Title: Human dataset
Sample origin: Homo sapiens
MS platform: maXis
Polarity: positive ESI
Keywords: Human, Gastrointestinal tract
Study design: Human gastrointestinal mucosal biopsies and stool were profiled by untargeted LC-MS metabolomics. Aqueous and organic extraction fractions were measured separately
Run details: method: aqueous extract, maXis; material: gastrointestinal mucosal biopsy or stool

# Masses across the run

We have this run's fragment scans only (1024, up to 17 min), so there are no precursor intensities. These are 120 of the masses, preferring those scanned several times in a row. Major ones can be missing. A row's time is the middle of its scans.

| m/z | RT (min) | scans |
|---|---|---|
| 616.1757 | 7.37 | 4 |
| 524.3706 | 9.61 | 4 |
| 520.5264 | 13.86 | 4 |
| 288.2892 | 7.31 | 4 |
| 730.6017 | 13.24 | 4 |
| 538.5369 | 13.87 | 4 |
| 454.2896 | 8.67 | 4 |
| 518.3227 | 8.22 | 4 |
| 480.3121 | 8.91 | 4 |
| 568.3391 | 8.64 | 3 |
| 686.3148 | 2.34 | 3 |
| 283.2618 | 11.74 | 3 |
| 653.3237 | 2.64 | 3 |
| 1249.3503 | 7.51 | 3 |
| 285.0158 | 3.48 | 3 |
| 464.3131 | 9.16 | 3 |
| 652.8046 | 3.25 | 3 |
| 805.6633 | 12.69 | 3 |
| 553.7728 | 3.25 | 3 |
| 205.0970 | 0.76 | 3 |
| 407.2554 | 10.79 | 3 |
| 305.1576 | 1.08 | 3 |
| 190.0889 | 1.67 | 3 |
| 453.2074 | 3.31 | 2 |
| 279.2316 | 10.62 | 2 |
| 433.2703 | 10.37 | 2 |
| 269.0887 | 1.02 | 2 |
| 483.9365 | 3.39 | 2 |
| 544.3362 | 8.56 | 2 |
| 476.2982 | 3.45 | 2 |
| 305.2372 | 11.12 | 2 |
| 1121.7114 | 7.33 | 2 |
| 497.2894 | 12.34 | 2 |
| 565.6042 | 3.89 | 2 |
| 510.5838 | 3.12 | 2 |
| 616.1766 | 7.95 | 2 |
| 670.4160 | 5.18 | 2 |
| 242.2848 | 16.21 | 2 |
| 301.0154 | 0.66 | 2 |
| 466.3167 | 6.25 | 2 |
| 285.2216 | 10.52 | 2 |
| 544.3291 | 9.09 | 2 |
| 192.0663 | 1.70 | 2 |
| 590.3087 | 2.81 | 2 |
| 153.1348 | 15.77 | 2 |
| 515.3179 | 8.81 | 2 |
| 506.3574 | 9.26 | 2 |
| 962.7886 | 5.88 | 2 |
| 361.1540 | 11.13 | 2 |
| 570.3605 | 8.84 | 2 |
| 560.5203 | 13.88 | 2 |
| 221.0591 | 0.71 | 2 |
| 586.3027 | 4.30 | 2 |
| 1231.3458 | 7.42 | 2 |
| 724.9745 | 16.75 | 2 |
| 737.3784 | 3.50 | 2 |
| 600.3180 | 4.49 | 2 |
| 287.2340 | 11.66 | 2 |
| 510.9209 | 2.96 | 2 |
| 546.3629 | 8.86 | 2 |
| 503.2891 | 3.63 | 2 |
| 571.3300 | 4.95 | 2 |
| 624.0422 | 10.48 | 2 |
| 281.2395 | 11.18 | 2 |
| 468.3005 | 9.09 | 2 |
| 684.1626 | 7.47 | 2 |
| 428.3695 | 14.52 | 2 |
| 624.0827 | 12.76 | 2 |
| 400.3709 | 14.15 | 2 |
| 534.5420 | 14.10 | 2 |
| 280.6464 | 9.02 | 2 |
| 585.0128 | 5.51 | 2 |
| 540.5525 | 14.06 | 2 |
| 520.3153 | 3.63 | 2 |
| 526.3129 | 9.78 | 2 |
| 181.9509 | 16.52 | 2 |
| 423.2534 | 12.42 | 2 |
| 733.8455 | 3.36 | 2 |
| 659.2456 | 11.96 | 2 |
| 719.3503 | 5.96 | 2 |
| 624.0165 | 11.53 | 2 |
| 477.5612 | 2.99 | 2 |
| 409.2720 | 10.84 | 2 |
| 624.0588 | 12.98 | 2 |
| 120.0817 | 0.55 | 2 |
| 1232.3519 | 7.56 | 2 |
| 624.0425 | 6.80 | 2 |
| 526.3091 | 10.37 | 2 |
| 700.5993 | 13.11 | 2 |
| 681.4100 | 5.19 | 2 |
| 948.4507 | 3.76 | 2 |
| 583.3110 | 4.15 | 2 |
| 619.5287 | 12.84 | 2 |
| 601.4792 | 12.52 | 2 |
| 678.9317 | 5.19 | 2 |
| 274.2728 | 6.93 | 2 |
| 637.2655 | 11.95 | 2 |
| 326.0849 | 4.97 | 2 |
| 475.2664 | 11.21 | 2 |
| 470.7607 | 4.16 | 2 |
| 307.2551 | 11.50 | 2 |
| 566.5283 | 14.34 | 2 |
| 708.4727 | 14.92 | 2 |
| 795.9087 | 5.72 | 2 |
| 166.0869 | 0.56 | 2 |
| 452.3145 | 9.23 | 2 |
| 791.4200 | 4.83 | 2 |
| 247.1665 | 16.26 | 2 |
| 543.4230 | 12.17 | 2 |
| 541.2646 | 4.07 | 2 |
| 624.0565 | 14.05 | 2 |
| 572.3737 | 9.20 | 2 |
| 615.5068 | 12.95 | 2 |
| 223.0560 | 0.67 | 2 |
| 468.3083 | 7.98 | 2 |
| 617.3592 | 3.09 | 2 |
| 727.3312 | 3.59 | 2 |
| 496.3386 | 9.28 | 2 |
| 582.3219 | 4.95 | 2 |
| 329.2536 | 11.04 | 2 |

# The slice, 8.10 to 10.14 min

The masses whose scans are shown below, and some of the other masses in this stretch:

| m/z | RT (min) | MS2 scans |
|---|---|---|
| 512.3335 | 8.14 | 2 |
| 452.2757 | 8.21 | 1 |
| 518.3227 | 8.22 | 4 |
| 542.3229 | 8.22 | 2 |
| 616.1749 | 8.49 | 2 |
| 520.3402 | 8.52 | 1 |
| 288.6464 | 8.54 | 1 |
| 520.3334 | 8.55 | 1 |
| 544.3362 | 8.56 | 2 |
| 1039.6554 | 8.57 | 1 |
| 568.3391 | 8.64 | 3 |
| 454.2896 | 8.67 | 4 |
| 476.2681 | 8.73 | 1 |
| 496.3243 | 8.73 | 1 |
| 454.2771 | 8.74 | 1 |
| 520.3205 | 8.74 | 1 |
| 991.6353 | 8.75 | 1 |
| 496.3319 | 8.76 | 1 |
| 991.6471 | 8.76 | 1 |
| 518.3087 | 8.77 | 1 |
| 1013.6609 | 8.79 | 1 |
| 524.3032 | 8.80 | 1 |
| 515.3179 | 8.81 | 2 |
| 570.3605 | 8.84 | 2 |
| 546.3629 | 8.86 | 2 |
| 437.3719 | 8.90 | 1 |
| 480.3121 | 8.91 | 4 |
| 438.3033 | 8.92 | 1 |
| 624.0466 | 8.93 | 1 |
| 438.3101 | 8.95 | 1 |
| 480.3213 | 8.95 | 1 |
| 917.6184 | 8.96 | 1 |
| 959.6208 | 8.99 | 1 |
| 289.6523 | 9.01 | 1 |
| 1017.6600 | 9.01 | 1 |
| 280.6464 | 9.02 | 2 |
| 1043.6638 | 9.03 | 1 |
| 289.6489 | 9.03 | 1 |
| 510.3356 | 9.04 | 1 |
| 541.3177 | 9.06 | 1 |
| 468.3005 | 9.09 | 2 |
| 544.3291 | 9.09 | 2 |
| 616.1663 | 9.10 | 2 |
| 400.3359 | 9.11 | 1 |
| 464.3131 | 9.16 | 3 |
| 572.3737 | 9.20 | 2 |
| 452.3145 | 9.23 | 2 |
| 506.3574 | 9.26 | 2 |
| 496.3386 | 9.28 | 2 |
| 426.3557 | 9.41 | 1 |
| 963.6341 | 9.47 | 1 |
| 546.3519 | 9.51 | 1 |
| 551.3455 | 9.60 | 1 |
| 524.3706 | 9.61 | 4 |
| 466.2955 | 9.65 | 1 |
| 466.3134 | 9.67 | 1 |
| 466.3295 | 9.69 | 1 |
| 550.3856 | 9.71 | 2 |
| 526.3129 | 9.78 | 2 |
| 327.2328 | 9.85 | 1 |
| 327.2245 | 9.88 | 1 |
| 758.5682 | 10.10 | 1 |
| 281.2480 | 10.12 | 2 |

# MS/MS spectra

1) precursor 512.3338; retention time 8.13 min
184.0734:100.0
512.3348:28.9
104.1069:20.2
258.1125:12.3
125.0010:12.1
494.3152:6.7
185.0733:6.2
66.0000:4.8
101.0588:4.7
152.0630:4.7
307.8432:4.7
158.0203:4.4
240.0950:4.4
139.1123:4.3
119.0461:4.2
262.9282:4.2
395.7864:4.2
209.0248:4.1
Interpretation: C24H51NO8P+; most likely C24H50NO8P as [M+H]+. No structure assigned. (p = 0.77). Likely class: Glycerophospholipids.
Peak assignments:
101.0588 C5H9O2+
104.1069 C5H14NO+
125.0010 C2H6O4P+
139.1123 C9H15O+
158.0203 C2H9NO5P+
184.0734 C5H15NO4P+
512.3348 precursor

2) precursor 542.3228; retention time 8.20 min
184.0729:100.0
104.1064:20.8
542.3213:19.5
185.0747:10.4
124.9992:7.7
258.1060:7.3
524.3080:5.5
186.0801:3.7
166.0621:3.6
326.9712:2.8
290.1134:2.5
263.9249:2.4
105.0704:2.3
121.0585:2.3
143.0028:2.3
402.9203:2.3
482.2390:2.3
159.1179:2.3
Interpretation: Level 3: LPC 20:5 | C28H48NO7P | [M+H]+. Double-bond position and branching are not determined.
Peak assignments:
104.1064 C5H14NO+
124.9992 C2H6O4P+
184.0729 C5H15NO4P+
542.3213 precursor

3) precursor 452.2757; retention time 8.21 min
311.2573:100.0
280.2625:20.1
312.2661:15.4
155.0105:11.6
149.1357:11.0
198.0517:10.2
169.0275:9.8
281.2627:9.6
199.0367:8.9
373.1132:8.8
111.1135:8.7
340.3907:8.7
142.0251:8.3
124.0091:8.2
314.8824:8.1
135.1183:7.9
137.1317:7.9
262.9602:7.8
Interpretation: Composition C21H43NO7P+; not identified further. (p = 0.98). Likely class: Glycerophospholipids.
Peak assignments:
135.1183 C10H15+
137.1317 C10H17+
155.0105 C3H8O5P+
198.0517 C5H13NO5P+
199.0367 C5H12O6P+
280.2625 C18H34NO+
311.2573 C19H35O3+

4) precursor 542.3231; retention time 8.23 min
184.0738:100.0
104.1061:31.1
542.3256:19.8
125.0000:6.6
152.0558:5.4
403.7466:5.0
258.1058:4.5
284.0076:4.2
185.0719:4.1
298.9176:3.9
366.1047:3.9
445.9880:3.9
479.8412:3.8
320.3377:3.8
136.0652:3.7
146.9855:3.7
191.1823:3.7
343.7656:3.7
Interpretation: A weak lead: LPC 20:5, C28H48NO7P, [M+H]+. (p = 0.62).
Peak assignments:
104.1061 C5H14NO+
125.0000 C2H6O4P+
184.0738 C5H15NO4P+
542.3256 precursor

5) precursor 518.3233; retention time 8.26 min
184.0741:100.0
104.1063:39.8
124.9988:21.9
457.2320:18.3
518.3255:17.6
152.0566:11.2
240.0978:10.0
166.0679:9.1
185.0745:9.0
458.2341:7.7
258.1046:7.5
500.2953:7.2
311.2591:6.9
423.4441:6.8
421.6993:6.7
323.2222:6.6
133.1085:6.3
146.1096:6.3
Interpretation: A weak lead: LPC 18:3, C26H48NO7P, [M+H]+. (p = 0.59).
Peak assignments:
104.1063 C5H14NO+
124.9988 C2H6O4P+
184.0741 C5H15NO4P+
311.2591 C19H35O3+
323.2222 C19H31O4+
518.3255 precursor

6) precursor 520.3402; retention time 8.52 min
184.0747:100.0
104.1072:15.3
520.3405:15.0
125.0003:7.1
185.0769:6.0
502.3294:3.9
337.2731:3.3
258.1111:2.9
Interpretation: Level 3: LPC 18:2 | C26H50NO7P | [M+H]+.
Peak assignments:
104.1072 C5H14NO+
125.0003 C2H6O4P+
520.3405 precursor

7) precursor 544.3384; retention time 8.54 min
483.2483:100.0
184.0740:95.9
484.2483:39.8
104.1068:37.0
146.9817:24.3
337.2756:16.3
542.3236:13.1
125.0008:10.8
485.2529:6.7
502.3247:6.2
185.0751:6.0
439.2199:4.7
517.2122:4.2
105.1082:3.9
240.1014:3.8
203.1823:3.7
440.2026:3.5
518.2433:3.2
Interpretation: Composition C28H51NO7P+; not identified further.

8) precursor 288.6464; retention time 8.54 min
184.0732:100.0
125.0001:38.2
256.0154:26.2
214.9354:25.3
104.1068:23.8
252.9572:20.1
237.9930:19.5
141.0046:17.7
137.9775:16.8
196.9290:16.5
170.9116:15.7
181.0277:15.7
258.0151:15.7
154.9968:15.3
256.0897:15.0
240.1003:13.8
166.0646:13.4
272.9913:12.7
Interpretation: Unknown.

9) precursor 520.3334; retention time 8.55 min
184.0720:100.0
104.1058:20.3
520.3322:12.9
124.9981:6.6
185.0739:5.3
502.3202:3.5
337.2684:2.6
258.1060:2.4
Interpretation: C26H51NO7P+; most likely C26H50NO7P as [M+H]+. No structure assigned. (p = 0.97).
Peak assignments:
104.1058 C5H14NO+

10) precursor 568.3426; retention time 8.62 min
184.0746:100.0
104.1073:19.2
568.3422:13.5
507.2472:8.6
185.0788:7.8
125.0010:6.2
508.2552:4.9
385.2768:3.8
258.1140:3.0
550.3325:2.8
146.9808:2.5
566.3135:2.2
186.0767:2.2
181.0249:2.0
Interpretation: Likely the lipid LPC 22:6 (C30H50NO7P, [M+H]+). (p = 0.83).
Peak assignments:
104.1073 C5H14NO+
125.0010 C2H6O4P+
568.3422 precursor

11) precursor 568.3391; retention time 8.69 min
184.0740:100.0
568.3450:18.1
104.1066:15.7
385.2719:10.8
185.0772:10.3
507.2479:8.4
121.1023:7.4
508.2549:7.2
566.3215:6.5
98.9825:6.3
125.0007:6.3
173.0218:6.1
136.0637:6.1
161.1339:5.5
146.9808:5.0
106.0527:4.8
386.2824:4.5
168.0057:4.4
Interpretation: A weak lead: LPC 22:6, C30H50NO7P, [M+H]+. (p = 0.51).
Peak assignments:
104.1066 C5H14NO+
121.1023 C9H13+
125.0007 C2H6O4P+
161.1339 C12H17+
168.0057 C3H7NO5P+
173.0218 C3H10O6P+
184.0740 C5H15NO4P+
568.3450 precursor

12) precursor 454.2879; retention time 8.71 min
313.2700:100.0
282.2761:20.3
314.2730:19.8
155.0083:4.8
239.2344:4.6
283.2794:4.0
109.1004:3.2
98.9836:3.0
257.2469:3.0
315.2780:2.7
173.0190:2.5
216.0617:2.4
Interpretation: Composition C21H45NO7P+; not identified further. A better scan would help confirm this.

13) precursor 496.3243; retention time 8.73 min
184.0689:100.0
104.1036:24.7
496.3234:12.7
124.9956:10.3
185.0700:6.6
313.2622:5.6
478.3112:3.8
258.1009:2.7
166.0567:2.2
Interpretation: Best ion formula, uncertain: C27H46NO7+. This spectrum alone may not be enough to confirm it. Some main peaks are unassigned, so the spectrum may be mixed.

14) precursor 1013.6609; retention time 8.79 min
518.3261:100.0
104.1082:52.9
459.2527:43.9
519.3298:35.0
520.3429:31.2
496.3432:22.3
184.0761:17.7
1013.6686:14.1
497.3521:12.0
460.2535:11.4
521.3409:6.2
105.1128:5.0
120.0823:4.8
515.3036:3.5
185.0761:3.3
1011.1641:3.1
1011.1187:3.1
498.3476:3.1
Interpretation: Composition C48H100N2NaO14P2+; not identified further. (p = 0.95).
Peak assignments:
104.1082 C5H14NO+
184.0761 C12H10NO+

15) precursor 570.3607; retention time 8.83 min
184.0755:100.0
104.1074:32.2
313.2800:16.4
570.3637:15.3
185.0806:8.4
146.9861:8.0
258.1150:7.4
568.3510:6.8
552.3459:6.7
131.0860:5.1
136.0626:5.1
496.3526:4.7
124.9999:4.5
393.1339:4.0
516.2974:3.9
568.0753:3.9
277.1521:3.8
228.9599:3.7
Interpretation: Low-mass fragments fit 131.0860 C10H11+, 104.1074 C5H14NO+.

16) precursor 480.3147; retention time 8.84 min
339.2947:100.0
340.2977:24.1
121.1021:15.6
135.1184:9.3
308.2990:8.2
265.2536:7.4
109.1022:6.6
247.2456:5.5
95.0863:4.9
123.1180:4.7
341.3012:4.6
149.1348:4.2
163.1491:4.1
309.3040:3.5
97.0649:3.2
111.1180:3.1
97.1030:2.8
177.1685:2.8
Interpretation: Mass differences fit C2H8NO4P to 339.2947. Low-mass fragments fit 135.1184 C10H15+, 121.1021 C9H13+, 109.1022 C8H13+.

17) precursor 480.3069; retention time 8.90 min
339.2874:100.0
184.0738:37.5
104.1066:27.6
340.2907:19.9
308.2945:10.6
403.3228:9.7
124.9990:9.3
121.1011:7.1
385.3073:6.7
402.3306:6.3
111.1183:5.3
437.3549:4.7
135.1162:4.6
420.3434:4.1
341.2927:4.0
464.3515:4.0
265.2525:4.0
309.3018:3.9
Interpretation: Composition C23H47NO7P+; not identified further. (p = 1.00). Likely class: Glycerophospholipids.
Peak assignments:
104.1066 C5H14NO+
111.1183 C8H15+
121.1011 C9H13+
124.9990 C2H6O4P+
135.1162 C10H15+
184.0738 C5H15NO4P+
308.2945 C20H38NO+
339.2874 C21H39O3+

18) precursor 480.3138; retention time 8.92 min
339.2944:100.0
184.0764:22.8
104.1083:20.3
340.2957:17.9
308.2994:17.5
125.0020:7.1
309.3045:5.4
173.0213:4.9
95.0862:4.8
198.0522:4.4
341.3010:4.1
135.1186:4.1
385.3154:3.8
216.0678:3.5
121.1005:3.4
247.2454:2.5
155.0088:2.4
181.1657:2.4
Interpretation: Mass differences fit C2H8NO4P to 339.2944. Low-mass fragments fit 104.1083 C5H14NO+.

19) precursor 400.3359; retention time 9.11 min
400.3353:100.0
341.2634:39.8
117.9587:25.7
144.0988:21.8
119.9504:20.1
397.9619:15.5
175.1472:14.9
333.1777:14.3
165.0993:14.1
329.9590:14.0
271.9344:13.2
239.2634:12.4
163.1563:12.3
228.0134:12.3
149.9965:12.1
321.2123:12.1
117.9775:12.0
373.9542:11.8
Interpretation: Mass differences fit C3H9N to 341.2634. Low-mass fragments fit 163.1563 C6H19N4O+.

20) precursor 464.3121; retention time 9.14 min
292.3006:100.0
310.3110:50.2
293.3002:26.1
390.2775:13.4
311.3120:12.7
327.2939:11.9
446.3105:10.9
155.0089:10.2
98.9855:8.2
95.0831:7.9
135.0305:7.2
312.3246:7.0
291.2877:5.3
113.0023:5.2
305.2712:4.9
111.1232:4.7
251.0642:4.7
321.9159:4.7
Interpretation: C23H47NO6P+; most likely C23H46NO6P as [M+H]+. No structure assigned. (p = 0.93).
Ranked candidates for C23H46NO6P [M+H]+:
CCCCCC=CCC=CCCCCCCCCNCCOP(=O)(O)OCC(O)CO (in silico), p=14%
something else, p=86%
Peak assignments:
98.9855 H4O4P+
292.3006 C20H38N+
310.3110 C20H40NO+
312.3246 C20H42NO+
390.2775 C20H41NO4P+

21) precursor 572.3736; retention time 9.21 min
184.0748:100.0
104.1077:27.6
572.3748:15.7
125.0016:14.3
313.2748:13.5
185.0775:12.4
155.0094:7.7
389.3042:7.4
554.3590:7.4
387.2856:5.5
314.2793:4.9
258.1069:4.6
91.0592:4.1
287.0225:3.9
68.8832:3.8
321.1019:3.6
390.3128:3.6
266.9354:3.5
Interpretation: Lipid LPC 22:4 (C30H54NO7P, [M+H]+); chains and positions are not fixed. (p = 0.92).
Peak assignments:
104.1077 C5H14NO+
155.0094 C3H8O5P+
313.2748 C19H37O3+
389.3042 C25H41O3+
554.3590 C30H53NO6P+
572.3748 precursor

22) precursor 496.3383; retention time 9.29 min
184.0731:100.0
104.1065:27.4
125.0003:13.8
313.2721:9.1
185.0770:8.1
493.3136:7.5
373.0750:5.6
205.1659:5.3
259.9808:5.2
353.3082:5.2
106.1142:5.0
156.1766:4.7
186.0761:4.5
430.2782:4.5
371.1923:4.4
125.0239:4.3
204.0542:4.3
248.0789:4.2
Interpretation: Lipid: LPC 16:0 (C24H50NO7P, [M+H]+).
Peak assignments:
104.1065 C5H14NO+
125.0003 C2H6O4P+
125.0239 C6H5O3+
184.0731 C5H15NO4P+
313.2721 C19H37O3+
353.3082 C22H41O3+

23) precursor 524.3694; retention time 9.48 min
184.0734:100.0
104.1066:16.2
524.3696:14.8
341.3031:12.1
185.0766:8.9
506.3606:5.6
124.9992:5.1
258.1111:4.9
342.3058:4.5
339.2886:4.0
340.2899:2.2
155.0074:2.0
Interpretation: LPC 18:0, C26H54NO7P, [M+H]+; lysophosphatidylcholine by its class-specific fragments.
Peak assignments:
104.1066 C5H14NO+
124.9992 C2H6O4P+
184.0734 C5H15NO4P+
339.2886 C21H39O3+
341.3031 C21H41O3+
506.3606 C26H53NO6P+
524.3696 precursor

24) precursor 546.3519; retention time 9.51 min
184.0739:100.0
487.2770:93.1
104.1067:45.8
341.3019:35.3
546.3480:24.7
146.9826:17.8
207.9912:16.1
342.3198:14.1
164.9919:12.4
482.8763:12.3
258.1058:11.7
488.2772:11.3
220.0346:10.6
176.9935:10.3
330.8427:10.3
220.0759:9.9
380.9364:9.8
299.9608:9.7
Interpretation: Composition C26H54NNaO7P+; not identified further. (p = 1.00). Likely class: Glycerophospholipids.
Peak assignments:
104.1067 C5H14NO+
146.9826 C2H5NaO4P+
164.9919 C2H7NaO5P+
176.9935 C3H7NaO5P+
220.0346 C5H12NNaO5P+
487.2770 C23H45NaO7P+
488.2772 C22H44NNaO7P+
546.3480 precursor

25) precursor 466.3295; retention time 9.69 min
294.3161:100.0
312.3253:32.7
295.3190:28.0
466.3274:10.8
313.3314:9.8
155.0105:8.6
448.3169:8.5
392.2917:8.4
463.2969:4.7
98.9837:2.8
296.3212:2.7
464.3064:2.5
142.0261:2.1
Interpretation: C23H49NO6P+; most likely C23H48NO6P as [M+H]+. No structure assigned. (p = 0.98). Likely class: Glycerophospholipids.
Ranked candidates for C23H48NO6P [M+H]+:
CCCCCCCCC=CCCCCCCCCNCCOP(=O)(O)OCC(O)CO (in silico), p=9%
something else, p=91%
Peak assignments:
155.0105 C3H8O5P+
294.3161 C20H40N+
312.3253 C20H42NO+
392.2917 C20H43NO4P+
448.3169 C23H47NO5P+
466.3274 precursor

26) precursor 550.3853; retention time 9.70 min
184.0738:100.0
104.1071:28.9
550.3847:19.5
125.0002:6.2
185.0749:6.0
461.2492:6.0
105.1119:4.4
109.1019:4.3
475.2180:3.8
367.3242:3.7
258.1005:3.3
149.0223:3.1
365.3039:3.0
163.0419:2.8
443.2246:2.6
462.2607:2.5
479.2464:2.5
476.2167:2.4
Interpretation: [M+H]+ of LPC 20:1, C28H56NO7P (rule-based lipid annotation).
Peak assignments:
104.1071 C5H14NO+
109.1019 C8H13+
125.0002 C2H6O4P+
184.0738 C5H15NO4P+
550.3847 precursor

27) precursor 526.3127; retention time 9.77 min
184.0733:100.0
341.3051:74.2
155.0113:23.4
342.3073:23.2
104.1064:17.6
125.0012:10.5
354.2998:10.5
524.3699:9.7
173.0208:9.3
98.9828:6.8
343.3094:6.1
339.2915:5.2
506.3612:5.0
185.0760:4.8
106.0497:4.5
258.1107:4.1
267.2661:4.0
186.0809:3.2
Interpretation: Lipid LPS 18:0 (C24H48NO9P, [M+H]+); chains and positions are not fixed. (p = 0.94).
Peak assignments:
104.1064 C5H14NO+
106.0497 C3H8NO3+
125.0012 C2H6O4P+
155.0113 C3H8O5P+
173.0208 C3H10O6P+
184.0733 C5H15NO4P+
339.2915 C21H39O3+
341.3051 C21H41O3+
354.2998 C21H40NO3+

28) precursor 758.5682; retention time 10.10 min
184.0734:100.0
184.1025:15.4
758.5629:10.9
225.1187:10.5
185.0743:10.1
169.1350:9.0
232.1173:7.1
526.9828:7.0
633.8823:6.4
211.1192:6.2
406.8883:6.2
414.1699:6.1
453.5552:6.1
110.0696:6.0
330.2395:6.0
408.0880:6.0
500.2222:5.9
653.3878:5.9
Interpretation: Lipid: PC 34:2 (C42H80NO8P, [M+H]+).
Peak assignments:
184.0734 C5H15NO4P+
232.1173 C10H18NO5+
758.5629 precursor

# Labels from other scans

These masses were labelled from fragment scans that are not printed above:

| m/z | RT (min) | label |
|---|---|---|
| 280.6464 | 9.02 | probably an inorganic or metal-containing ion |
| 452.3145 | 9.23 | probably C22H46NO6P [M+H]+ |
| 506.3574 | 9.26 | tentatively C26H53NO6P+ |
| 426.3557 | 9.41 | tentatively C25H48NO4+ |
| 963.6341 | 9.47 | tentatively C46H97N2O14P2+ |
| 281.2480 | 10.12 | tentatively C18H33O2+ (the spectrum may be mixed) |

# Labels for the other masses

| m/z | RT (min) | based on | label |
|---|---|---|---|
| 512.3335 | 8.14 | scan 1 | probably C24H50NO8P [M+H]+ |
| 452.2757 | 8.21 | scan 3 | C21H43NO7P+ |
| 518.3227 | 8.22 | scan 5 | tentatively LPC 18:3, C26H48NO7P [M+H]+ |
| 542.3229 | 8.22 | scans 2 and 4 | LPC 20:5, C28H48NO7P [M+H]+ |
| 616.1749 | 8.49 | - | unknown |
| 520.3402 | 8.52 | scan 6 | LPC 18:2, C26H50NO7P [M+H]+ |
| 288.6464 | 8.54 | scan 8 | unknown |
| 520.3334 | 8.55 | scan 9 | probably C26H50NO7P [M+H]+ |
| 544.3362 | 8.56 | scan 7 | probably C28H51NO7P+ |
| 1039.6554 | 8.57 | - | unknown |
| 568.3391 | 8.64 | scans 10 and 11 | likely LPC 22:6, C30H50NO7P [M+H]+ |
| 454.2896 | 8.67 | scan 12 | probably C21H45NO7P+ |
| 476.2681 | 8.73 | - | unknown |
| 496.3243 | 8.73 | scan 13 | tentatively C27H46NO7+ (the spectrum may be mixed) |
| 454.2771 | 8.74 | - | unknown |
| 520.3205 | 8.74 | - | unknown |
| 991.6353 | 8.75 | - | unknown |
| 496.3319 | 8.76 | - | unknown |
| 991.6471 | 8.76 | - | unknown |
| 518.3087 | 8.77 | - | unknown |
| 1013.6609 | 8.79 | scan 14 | C48H100N2NaO14P2+ |
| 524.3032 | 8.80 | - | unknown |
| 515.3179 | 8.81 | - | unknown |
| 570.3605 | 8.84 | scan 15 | unknown |
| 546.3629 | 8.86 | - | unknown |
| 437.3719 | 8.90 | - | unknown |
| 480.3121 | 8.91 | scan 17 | C23H47NO7P+ |
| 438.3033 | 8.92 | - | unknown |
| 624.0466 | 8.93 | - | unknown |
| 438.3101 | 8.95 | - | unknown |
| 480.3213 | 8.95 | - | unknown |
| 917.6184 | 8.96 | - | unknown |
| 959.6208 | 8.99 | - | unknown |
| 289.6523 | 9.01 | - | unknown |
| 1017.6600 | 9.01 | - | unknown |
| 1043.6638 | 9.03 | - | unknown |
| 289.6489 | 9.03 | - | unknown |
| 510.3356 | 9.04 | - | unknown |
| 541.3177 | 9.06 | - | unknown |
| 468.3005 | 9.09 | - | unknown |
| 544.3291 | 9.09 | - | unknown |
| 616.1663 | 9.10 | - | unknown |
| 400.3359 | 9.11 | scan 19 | unknown |
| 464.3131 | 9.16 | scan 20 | probably C23H46NO6P [M+H]+ |
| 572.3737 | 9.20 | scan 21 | LPC 22:4, C30H54NO7P [M+H]+ |
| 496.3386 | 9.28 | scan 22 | LPC 16:0, C24H50NO7P [M+H]+ |
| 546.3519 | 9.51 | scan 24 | C26H54NNaO7P+ |
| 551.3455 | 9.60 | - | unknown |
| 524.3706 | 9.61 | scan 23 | LPC 18:0, C26H54NO7P [M+H]+ |
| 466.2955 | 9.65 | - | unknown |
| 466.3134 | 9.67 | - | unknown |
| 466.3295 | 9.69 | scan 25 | probably C23H48NO6P [M+H]+ |
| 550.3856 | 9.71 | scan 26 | LPC 20:1, C28H56NO7P [M+H]+ |
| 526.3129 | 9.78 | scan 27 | LPS 18:0, C24H48NO9P [M+H]+ |
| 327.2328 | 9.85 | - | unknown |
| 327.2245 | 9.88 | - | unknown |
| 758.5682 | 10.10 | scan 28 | PC 34:2, C42H80NO8P [M+H]+ |